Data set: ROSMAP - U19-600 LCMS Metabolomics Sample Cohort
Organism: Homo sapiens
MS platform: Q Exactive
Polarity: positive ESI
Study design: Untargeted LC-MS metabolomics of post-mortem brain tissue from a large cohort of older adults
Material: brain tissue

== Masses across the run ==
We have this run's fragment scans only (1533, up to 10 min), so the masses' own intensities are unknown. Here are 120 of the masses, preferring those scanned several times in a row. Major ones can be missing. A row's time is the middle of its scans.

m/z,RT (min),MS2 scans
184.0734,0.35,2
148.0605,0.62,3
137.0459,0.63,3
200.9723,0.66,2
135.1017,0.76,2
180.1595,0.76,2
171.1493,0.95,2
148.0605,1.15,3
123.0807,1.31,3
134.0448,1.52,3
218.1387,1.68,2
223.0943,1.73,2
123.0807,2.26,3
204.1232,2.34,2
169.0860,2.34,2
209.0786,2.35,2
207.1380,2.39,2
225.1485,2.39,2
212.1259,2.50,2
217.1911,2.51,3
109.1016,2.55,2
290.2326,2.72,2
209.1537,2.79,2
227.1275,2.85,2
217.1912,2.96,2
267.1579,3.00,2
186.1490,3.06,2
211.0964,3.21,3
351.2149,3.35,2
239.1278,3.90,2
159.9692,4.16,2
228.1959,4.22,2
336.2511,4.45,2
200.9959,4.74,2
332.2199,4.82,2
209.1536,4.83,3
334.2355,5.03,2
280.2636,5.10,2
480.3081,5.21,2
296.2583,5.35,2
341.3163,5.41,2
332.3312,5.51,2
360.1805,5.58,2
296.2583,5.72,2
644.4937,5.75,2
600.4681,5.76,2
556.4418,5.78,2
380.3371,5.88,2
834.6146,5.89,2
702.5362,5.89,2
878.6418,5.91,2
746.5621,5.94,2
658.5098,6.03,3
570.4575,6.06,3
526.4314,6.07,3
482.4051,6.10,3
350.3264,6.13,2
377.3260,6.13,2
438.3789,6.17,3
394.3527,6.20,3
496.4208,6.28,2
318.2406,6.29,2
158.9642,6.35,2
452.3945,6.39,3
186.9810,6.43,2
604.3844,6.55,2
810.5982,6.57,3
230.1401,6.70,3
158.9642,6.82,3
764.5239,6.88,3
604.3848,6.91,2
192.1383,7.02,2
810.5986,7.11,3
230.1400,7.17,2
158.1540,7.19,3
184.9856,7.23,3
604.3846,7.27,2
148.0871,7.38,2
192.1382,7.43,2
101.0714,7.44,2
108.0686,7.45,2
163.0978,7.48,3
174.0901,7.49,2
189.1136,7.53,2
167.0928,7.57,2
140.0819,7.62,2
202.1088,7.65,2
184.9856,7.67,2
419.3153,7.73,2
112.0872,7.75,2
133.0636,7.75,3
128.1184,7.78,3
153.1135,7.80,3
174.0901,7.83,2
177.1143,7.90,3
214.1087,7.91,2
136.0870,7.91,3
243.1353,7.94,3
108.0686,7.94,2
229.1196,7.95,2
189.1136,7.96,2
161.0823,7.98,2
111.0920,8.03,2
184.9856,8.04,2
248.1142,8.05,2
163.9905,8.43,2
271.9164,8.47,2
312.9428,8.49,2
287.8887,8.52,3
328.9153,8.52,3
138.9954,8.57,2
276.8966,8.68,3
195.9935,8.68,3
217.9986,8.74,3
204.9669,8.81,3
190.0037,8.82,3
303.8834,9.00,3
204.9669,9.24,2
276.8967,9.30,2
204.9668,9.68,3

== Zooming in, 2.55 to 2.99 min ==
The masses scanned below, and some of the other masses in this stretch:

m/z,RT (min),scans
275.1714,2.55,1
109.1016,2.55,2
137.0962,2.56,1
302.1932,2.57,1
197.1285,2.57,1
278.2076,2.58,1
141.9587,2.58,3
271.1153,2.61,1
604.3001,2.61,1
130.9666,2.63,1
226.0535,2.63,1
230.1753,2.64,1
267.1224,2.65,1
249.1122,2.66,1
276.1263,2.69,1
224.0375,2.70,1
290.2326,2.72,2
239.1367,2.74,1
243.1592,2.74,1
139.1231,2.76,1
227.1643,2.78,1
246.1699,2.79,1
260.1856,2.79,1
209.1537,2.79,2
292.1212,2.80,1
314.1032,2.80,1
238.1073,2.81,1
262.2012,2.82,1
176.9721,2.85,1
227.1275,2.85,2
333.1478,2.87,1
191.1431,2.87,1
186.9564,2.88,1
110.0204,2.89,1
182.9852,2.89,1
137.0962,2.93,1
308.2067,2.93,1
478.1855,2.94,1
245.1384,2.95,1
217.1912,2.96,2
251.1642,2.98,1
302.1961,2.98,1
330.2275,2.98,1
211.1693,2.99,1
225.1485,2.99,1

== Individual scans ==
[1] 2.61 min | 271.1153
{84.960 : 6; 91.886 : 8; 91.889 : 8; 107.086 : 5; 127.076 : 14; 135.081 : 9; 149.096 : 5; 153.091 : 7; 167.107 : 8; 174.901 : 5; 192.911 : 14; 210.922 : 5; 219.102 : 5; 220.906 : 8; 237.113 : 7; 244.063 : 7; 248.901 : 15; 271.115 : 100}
Composition C11H20NaO6+; not identified further. Another ion of the same compound would help confirm this.

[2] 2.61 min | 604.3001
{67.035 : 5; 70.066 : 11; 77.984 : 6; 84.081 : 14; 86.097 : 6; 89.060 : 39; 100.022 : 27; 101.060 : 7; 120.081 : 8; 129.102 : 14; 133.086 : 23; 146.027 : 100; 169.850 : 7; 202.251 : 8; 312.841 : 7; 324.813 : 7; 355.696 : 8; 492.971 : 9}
By mass alone: 133.086 C6H13O3+, 129.102 C6H13N2O+, 120.081 C8H10N+, 101.060 C5H9O2+, 89.060 C4H9O2+, 86.097 C5H12N+, 84.081 C5H10N+. Possible markers: 133.086 (polyethylene glycol unit), 89.060 (polyethylene glycol unit). No formula scored well. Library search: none.

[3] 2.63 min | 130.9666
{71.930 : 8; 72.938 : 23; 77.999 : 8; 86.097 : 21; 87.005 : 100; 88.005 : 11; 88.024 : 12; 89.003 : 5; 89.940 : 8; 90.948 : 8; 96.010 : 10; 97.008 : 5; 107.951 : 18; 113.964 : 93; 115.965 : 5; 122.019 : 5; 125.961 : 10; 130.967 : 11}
Likely iron adduct ion: FeC2H5NO2+. A better scan would help confirm this.

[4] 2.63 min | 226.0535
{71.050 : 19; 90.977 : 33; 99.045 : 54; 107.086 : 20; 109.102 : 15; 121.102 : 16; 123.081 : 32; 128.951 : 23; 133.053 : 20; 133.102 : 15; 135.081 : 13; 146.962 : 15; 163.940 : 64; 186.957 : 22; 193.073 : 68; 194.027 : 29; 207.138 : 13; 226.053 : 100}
Precursor loses CH4O to 194.027. By mass alone: 135.081 C9H11O+, 123.081 C8H11O+, 107.086 C8H11+, 99.045 C5H7O2+. No formula scored well. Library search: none.

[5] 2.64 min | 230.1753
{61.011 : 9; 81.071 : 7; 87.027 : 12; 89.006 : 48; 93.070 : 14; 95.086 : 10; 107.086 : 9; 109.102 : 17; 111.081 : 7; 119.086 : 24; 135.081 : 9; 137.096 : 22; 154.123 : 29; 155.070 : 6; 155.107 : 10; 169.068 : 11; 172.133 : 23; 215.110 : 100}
Composition C12H24NO3+; not identified further. Much of the strong signal is not assigned to this ion.

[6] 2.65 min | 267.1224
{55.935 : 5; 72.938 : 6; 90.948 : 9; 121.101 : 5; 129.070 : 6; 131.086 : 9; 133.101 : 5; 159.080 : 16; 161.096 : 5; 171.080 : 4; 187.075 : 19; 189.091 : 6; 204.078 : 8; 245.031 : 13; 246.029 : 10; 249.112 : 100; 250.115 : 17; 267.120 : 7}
C14H19O5+; most likely C14H18O5 as [M+H]+. No structure assigned.
Annotated peaks:
- 249.112: C14H17O4+ loss of H2O
- 189.091: C12H13O2+ loss of C2H6O3
- 187.075: C12H11O2+
- 171.080: C12H11O+
- 161.096: C11H13O+ loss of C3H6O4
- 159.080: C11H11O+ loss of C3H8O4
- 133.101: C10H13+ loss of C4H6O5
- 131.086: C10H11+ loss of C4H8O5
- 129.070: C10H9+ loss of C4H10O5
- 121.101: C9H13+ loss of C5H6O5

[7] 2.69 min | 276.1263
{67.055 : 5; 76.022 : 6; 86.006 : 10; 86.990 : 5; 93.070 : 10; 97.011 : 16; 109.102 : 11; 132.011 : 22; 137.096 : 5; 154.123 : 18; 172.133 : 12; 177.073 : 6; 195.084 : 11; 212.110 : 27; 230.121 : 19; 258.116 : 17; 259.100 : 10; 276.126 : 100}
Tentatively 2-(7-carboxyheptyl)-1,3-thiazolidine-4-carboxylic acid, O=C(O)CCCCCCCC1NC(C(=O)O)CS1 (C12H21NO4S, [M+H]+).
Candidates for C12H21NO4S [M+H]+, with the chance of each:
- 0.68 2-(7-carboxyheptyl)-1,3-thiazolidine-4-carboxylic acid, O=C(O)CCCCCCCC1NC(C(=O)O)CS1
- 0.32 not listed
Annotated peaks:
- 276.126: precursor
- 259.100: C12H19O4S+ loss of NH3
- 258.116: C12H20NO3S+ loss of H2O
- 230.121: C11H20NO2S+ loss of CH2O2
- 212.110: C11H18NOS+ loss of CH2O2 + H2O
- 195.084: C11H15OS+
- 177.073: C11H13S+
- 172.133: C9H18NO2+ loss of C3H4O2S
- 154.123: C9H16NO+ loss of C3H6O3S
- 137.096: C9H13O+ loss of C3H9NO3S
- 132.011: C4H6NO2S+ loss of C8H16O2
- 109.102: C8H13+ loss of C4H9NO4S
- 97.011: C5H5S+ loss of C7H17NO4
- 93.070: C7H9+ loss of C5H13NO4S
- 86.990: C3H3OS+ loss of C9H19NO3
- 86.006: C3H4NS+ loss of C9H18O4
- 76.022: C2H6NS+
- 67.055: C5H7+

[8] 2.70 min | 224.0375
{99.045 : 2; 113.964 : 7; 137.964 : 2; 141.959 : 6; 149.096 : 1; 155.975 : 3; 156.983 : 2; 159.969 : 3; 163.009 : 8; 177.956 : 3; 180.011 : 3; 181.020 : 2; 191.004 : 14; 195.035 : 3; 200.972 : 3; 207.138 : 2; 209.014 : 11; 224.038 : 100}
C10H10NO3S+; most likely C10H9NO3S as [M+H]+. No structure assigned.
Annotated peaks:
- 224.038: precursor
- 209.014: C9H7NO3S+•
- 195.035: C9H9NO2S+•
- 191.004: C9H5NO2S+•
- 181.020: C8H7NO2S+•
- 180.011: C8H6NO2S+ loss of C2H4O
- 163.009: C8H5NOS+•
- 156.983: C5H3NO3S+•
- 113.964: C3NO2S+ loss of C7H10O
- 99.045: C5H7O2+ loss of C5H3NOS

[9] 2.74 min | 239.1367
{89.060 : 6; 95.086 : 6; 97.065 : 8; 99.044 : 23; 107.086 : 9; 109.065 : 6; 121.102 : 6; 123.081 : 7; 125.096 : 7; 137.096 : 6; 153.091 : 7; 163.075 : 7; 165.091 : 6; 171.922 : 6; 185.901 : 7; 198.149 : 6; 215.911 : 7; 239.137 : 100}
Tentative composition C10H20N2NaO3+. Another ion of the same compound would help confirm this.
Annotated peaks:
- 239.137: precursor
- 165.091: C10H13O2+
- 153.091: C9H13O2+
- 137.096: C9H13O+
- 125.096: C8H13O+ loss of C2H7N2NaO2
- 123.081: C8H11O+
- 121.102: C9H13+
- 109.065: C7H9O+
- 107.086: C8H11+
- 99.044: C5H7O2+ loss of C5H13N2NaO
- 97.065: C6H9O+ loss of C4H11N2NaO2
- 95.086: C7H11+ loss of C3H9N2NaO3
- 89.060: C4H9O2+ loss of C6H11N2NaO

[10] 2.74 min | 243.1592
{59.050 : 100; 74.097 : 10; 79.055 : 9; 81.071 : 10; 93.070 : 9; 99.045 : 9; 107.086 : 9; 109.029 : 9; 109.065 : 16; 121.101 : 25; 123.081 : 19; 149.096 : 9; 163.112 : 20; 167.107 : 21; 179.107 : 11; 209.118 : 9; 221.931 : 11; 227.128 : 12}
C13H23O4+; most likely C13H22O4 as [M+H]+. No structure assigned.
Annotated peaks:
- 227.128: C12H19O4+ loss of CH4
- 209.118: C12H17O3+
- 179.107: C11H15O2+
- 167.107: C10H15O2+ loss of C3H8O2
- 163.112: C11H15O+
- 149.096: C10H13O+
- 123.081: C8H11O+ loss of C5H12O3
- 121.101: C9H13+ loss of C4H10O4
- 109.065: C7H9O+ loss of C6H14O3
- 109.029: C6H5O2+
- 107.086: C8H11+ loss of C5H12O4
- 99.045: C5H7O2+ loss of C8H16O2
- 93.070: C7H9+ loss of C6H14O4
- 81.071: C6H9+ loss of C7H14O4
- 79.055: C6H7+ loss of C7H16O4
- 59.050: C3H7O+ loss of C10H16O3

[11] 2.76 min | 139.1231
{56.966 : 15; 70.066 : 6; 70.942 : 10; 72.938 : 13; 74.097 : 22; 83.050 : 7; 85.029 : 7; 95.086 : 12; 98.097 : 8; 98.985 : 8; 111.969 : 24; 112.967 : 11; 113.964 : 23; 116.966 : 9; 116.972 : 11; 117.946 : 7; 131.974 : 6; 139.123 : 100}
Tentative composition C8H15N2+. The call may need more than this one scan.

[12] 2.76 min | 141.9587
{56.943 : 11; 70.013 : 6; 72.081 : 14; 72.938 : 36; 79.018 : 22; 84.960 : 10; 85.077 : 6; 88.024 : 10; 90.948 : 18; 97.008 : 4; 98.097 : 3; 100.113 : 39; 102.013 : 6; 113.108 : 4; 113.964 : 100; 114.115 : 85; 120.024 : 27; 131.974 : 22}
Likely iron adduct ion: FeC3H4NO2+. A better scan would help confirm this.

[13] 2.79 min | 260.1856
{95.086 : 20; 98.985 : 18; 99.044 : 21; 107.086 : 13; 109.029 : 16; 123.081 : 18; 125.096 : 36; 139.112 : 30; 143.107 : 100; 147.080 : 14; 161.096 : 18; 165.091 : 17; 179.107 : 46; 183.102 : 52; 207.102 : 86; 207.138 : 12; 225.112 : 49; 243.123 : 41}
C13H26NO4+; most likely C13H22O4 as [M+NH4]+. No structure assigned.
Annotated peaks:
- 207.138: C13H19O2+ loss of 2 H2O + NH3
- 183.102: C10H15O3+
- 179.107: C11H15O2+
- 165.091: C10H13O2+
- 161.096: C11H13O+
- 147.080: C10H11O+
- 143.107: C8H15O2+ loss of C5H11NO2
- 139.112: C9H15O+ loss of C4H11NO3
- 125.096: C8H13O+ loss of C5H13NO3
- 123.081: C8H11O+
- 109.029: C6H5O2+
- 107.086: C8H11+
- 99.044: C5H7O2+ loss of C8H19NO2
- 95.086: C7H11+ loss of C6H15NO4

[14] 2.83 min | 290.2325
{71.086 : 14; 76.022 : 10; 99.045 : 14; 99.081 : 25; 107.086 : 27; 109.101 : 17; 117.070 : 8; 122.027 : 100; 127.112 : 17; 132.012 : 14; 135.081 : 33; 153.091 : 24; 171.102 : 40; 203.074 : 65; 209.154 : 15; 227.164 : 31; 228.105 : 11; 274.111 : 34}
C15H32NO4+; most likely C15H28O4 as [M+NH4]+. No structure assigned. Much of the strong signal is not assigned to this ion.

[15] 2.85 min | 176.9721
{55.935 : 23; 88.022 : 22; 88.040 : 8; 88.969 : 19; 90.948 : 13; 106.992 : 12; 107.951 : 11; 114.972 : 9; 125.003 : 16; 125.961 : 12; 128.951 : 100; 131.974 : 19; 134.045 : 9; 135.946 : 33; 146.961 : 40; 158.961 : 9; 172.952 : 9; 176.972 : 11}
Reads as inorganic or metal-containing ion.

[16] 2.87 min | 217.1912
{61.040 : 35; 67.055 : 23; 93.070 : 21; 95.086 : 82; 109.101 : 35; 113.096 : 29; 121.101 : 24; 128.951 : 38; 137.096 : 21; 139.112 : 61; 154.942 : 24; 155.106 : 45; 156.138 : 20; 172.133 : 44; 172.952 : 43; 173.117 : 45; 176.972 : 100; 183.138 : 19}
Tentative composition C11H25N2O2+. Another ion of the same compound would help confirm this.
Annotated peaks:
- 172.133: C9H18NO2+ loss of C2H7N
- 156.138: C9H18NO+ loss of C2H7NO
- 139.112: C9H15O+
- 121.101: C9H13+
- 113.096: C7H13O+ loss of C4H12N2O
- 109.101: C8H13+
- 95.086: C7H11+
- 93.070: C7H9+
- 67.055: C5H7+

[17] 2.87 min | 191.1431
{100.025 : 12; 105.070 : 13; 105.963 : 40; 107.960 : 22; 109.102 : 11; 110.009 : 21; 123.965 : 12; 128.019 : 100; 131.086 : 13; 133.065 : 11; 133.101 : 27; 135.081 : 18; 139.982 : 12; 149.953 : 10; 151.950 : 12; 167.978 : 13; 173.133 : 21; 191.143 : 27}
Composition C13H19O+; not identified further. Much of the strong signal is not assigned to this ion.

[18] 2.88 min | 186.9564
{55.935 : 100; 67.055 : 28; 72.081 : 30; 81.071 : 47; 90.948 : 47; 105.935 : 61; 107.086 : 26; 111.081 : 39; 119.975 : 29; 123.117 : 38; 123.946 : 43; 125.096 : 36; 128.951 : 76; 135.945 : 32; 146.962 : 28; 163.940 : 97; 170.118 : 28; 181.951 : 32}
Reads as inorganic or metal-containing ion.

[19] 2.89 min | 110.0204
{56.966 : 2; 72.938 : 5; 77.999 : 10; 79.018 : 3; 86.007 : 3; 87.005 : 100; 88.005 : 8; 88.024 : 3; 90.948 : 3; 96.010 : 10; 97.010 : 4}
Reads as inorganic or metal-containing ion. A better scan would help confirm this.

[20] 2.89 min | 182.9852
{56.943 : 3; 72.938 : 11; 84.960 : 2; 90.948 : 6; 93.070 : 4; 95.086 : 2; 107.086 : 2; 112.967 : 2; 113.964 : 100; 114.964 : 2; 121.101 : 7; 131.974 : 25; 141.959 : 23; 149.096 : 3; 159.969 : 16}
Reads as inorganic or metal-containing ion.

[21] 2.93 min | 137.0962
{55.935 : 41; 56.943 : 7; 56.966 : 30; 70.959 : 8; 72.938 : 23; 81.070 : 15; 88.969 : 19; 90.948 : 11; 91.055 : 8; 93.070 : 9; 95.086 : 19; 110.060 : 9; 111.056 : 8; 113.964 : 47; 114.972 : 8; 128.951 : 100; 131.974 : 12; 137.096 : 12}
C9H13O+; most likely C9H12O as [M+H]+. No structure assigned. Much of the strong signal is not assigned to this ion.

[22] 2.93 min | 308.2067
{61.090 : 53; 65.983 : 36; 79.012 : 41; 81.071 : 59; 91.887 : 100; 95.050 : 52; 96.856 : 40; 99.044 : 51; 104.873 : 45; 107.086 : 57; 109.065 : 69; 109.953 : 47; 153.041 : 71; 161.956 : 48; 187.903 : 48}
Tentative composition C14H30NO6+. A better scan would help confirm this.

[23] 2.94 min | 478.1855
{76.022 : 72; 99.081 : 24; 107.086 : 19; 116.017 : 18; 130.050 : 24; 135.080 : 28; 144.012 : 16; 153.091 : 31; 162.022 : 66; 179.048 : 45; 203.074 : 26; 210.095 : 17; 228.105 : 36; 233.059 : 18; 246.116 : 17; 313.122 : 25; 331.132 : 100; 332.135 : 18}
C19H32N3O9S+; most likely C19H31N3O9S as [M+H]+. No structure assigned.
Candidates for C19H31N3O9S [M+H]+, with the chance of each:
- 0.05 CCCCCC(=O)C(CC(=O)O)SCC(NC(=O)CCC(N)C(=O)O)C(=O)NCC(=O)O (in silico)
- 0.04 NC(CCC(=O)NC(CSC1CC(=O)OC1CCCCCO)C(=O)NCC(=O)O)C(=O)O (in silico)
- 0.03 CCCCCC(=O)CC(SCC(NC(=O)CCC(N)C(=O)O)C(=O)NCC(=O)O)C(=O)O (in silico)
- 0.88 not listed
Annotated peaks:
- 313.122: C14H21N2O4S+ loss of C5H11NO5
- 233.059: C8H13N2O4S+
- 228.105: C11H18NO2S+
- 210.095: C11H16NOS+
- 203.074: C9H15O3S+
- 179.048: C5H11N2O3S+
- 162.022: C5H8NO3S+
- 153.091: C9H13O2+
- 144.012: C5H6NO2S+
- 135.080: C9H11O+
- 130.050: C5H8NO3+
- 116.017: C4H6NOS+
- 107.086: C8H11+
- 99.081: C6H11O+
- 76.022: C2H6NS+

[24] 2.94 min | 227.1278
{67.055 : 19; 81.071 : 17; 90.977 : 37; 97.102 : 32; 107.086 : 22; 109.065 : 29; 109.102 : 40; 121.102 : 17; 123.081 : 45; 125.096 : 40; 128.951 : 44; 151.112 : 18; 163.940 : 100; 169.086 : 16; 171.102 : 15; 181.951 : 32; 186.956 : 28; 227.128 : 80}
Composition C12H19O4+; not identified further.
Annotated peaks:
- 227.128: precursor
- 171.102: C9H15O3+ loss of C3H4O
- 169.086: C9H13O3+ loss of C3H6O
- 151.112: C10H15O+ loss of C2H4O3
- 125.096: C8H13O+ loss of C4H6O3
- 123.081: C8H11O+ loss of C4H8O3
- 121.102: C9H13+ loss of C3H6O4
- 109.102: C8H13+ loss of C4H6O4
- 109.065: C7H9O+ loss of C5H10O3
- 107.086: C8H11+ loss of C4H8O4
- 97.102: C7H13+ loss of C5H6O4
- 81.071: C6H9+ loss of C6H10O4
- 67.055: C5H7+ loss of C7H12O4

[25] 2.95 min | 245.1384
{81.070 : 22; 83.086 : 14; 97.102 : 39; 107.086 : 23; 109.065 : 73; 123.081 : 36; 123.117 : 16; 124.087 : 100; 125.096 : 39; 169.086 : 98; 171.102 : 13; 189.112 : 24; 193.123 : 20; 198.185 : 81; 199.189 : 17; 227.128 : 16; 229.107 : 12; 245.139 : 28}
Tentative composition C12H21O5+.
Annotated peaks:
- 245.139: precursor
- 229.107: C11H17O5+ loss of CH4
- 227.128: C12H19O4+ loss of H2O
- 189.112: C9H17O4+ loss of C3H4O
- 171.102: C9H15O3+ loss of C3H6O2
- 169.086: C9H13O3+ loss of C3H8O2
- 125.096: C8H13O+ loss of C4H8O4
- 123.117: C9H15+ loss of C3H6O5
- 123.081: C8H11O+ loss of C4H10O4
- 109.065: C7H9O+ loss of C5H12O4
- 107.086: C8H11+ loss of C4H10O5
- 97.102: C7H13+ loss of C5H8O5
- 83.086: C6H11+ loss of C6H10O5
- 81.070: C6H9+ loss of C6H12O5

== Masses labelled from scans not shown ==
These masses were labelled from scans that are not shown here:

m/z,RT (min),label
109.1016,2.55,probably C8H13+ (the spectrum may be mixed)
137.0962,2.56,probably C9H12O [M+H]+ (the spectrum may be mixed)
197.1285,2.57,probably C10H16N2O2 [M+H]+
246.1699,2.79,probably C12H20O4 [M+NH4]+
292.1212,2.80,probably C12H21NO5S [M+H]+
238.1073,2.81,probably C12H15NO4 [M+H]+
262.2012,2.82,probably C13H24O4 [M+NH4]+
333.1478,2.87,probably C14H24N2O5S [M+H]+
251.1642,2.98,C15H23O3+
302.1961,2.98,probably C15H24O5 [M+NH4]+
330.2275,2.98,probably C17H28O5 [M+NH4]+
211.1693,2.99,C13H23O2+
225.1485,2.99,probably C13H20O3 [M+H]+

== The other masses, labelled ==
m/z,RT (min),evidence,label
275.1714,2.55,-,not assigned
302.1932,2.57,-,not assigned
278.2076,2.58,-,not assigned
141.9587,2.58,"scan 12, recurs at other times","probably an iron adduct ion (perhaps background, or a peak's tail)"
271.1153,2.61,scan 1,probably C11H20NaO6+
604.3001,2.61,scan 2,not assigned
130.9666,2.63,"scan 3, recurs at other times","probably an iron adduct ion (perhaps background, or a peak's tail)"
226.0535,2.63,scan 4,not assigned
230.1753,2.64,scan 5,probably C12H24NO3+ (the spectrum may be mixed)
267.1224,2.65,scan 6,probably C14H18O5 [M+H]+
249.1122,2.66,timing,probably [M+H-H2O]+ of the molecule that gives 267.1224 (C14H18O5)
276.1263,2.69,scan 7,"tentatively 2-(7-carboxyheptyl)-1,3-thiazolidine-4-carboxylic acid, C12H21NO4S [M+H]+"
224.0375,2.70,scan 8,probably C10H9NO3S [M+H]+
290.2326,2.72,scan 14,probably C15H28O4 [M+NH4]+ (the spectrum may be mixed)
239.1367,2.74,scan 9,tentatively C10H20N2NaO3+
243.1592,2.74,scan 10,probably C13H22O4 [M+H]+
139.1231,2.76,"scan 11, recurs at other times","tentatively C8H15N2+ (perhaps background, or a peak's tail)"
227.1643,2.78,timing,probably [M+H-H2O]+ of the molecule that gives 262.2012 (C13H24O4)
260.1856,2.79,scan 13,probably C13H22O4 [M+NH4]+
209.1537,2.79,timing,probably [M+H-2H2O]+ of the molecule that gives 262.2012 (C13H24O4)
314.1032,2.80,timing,probably [M+Na]+ of the molecule that gives 292.1212 (C12H21NO5S)
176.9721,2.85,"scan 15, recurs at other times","probably an inorganic or metal-containing ion (perhaps background, or a peak's tail)"
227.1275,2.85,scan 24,C12H19O4+
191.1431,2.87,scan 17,probably C13H19O+ (the spectrum may be mixed)
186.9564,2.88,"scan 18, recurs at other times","probably an inorganic or metal-containing ion (perhaps background, or a peak's tail)"
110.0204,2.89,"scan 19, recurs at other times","probably an inorganic or metal-containing ion (perhaps background, or a peak's tail)"
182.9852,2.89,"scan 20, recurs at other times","probably an inorganic or metal-containing ion (perhaps background, or a peak's tail)"
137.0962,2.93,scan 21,probably C9H12O [M+H]+ (the spectrum may be mixed)
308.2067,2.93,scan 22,tentatively C14H30NO6+
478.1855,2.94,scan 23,probably C19H31N3O9S [M+H]+
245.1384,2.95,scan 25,tentatively C12H21O5+
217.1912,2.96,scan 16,tentatively C11H25N2O2+

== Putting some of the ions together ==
- At 2.65 min, 2 masses probably come from one molecule, C14H18O5: 267.1224 [M+H]+ and 249.1122 [M+H-H2O]+.
- At 2.80 min, 2 masses probably come from one molecule, C12H21NO5S: 292.1212 [M+H]+ and 314.1032 [M+Na]+.
- At 2.82 min, 3 masses probably come from one molecule, C13H24O4: 262.2012 [M+NH4]+, 227.1643 [M+H-H2O]+ and 209.1537 [M+H-2H2O]+.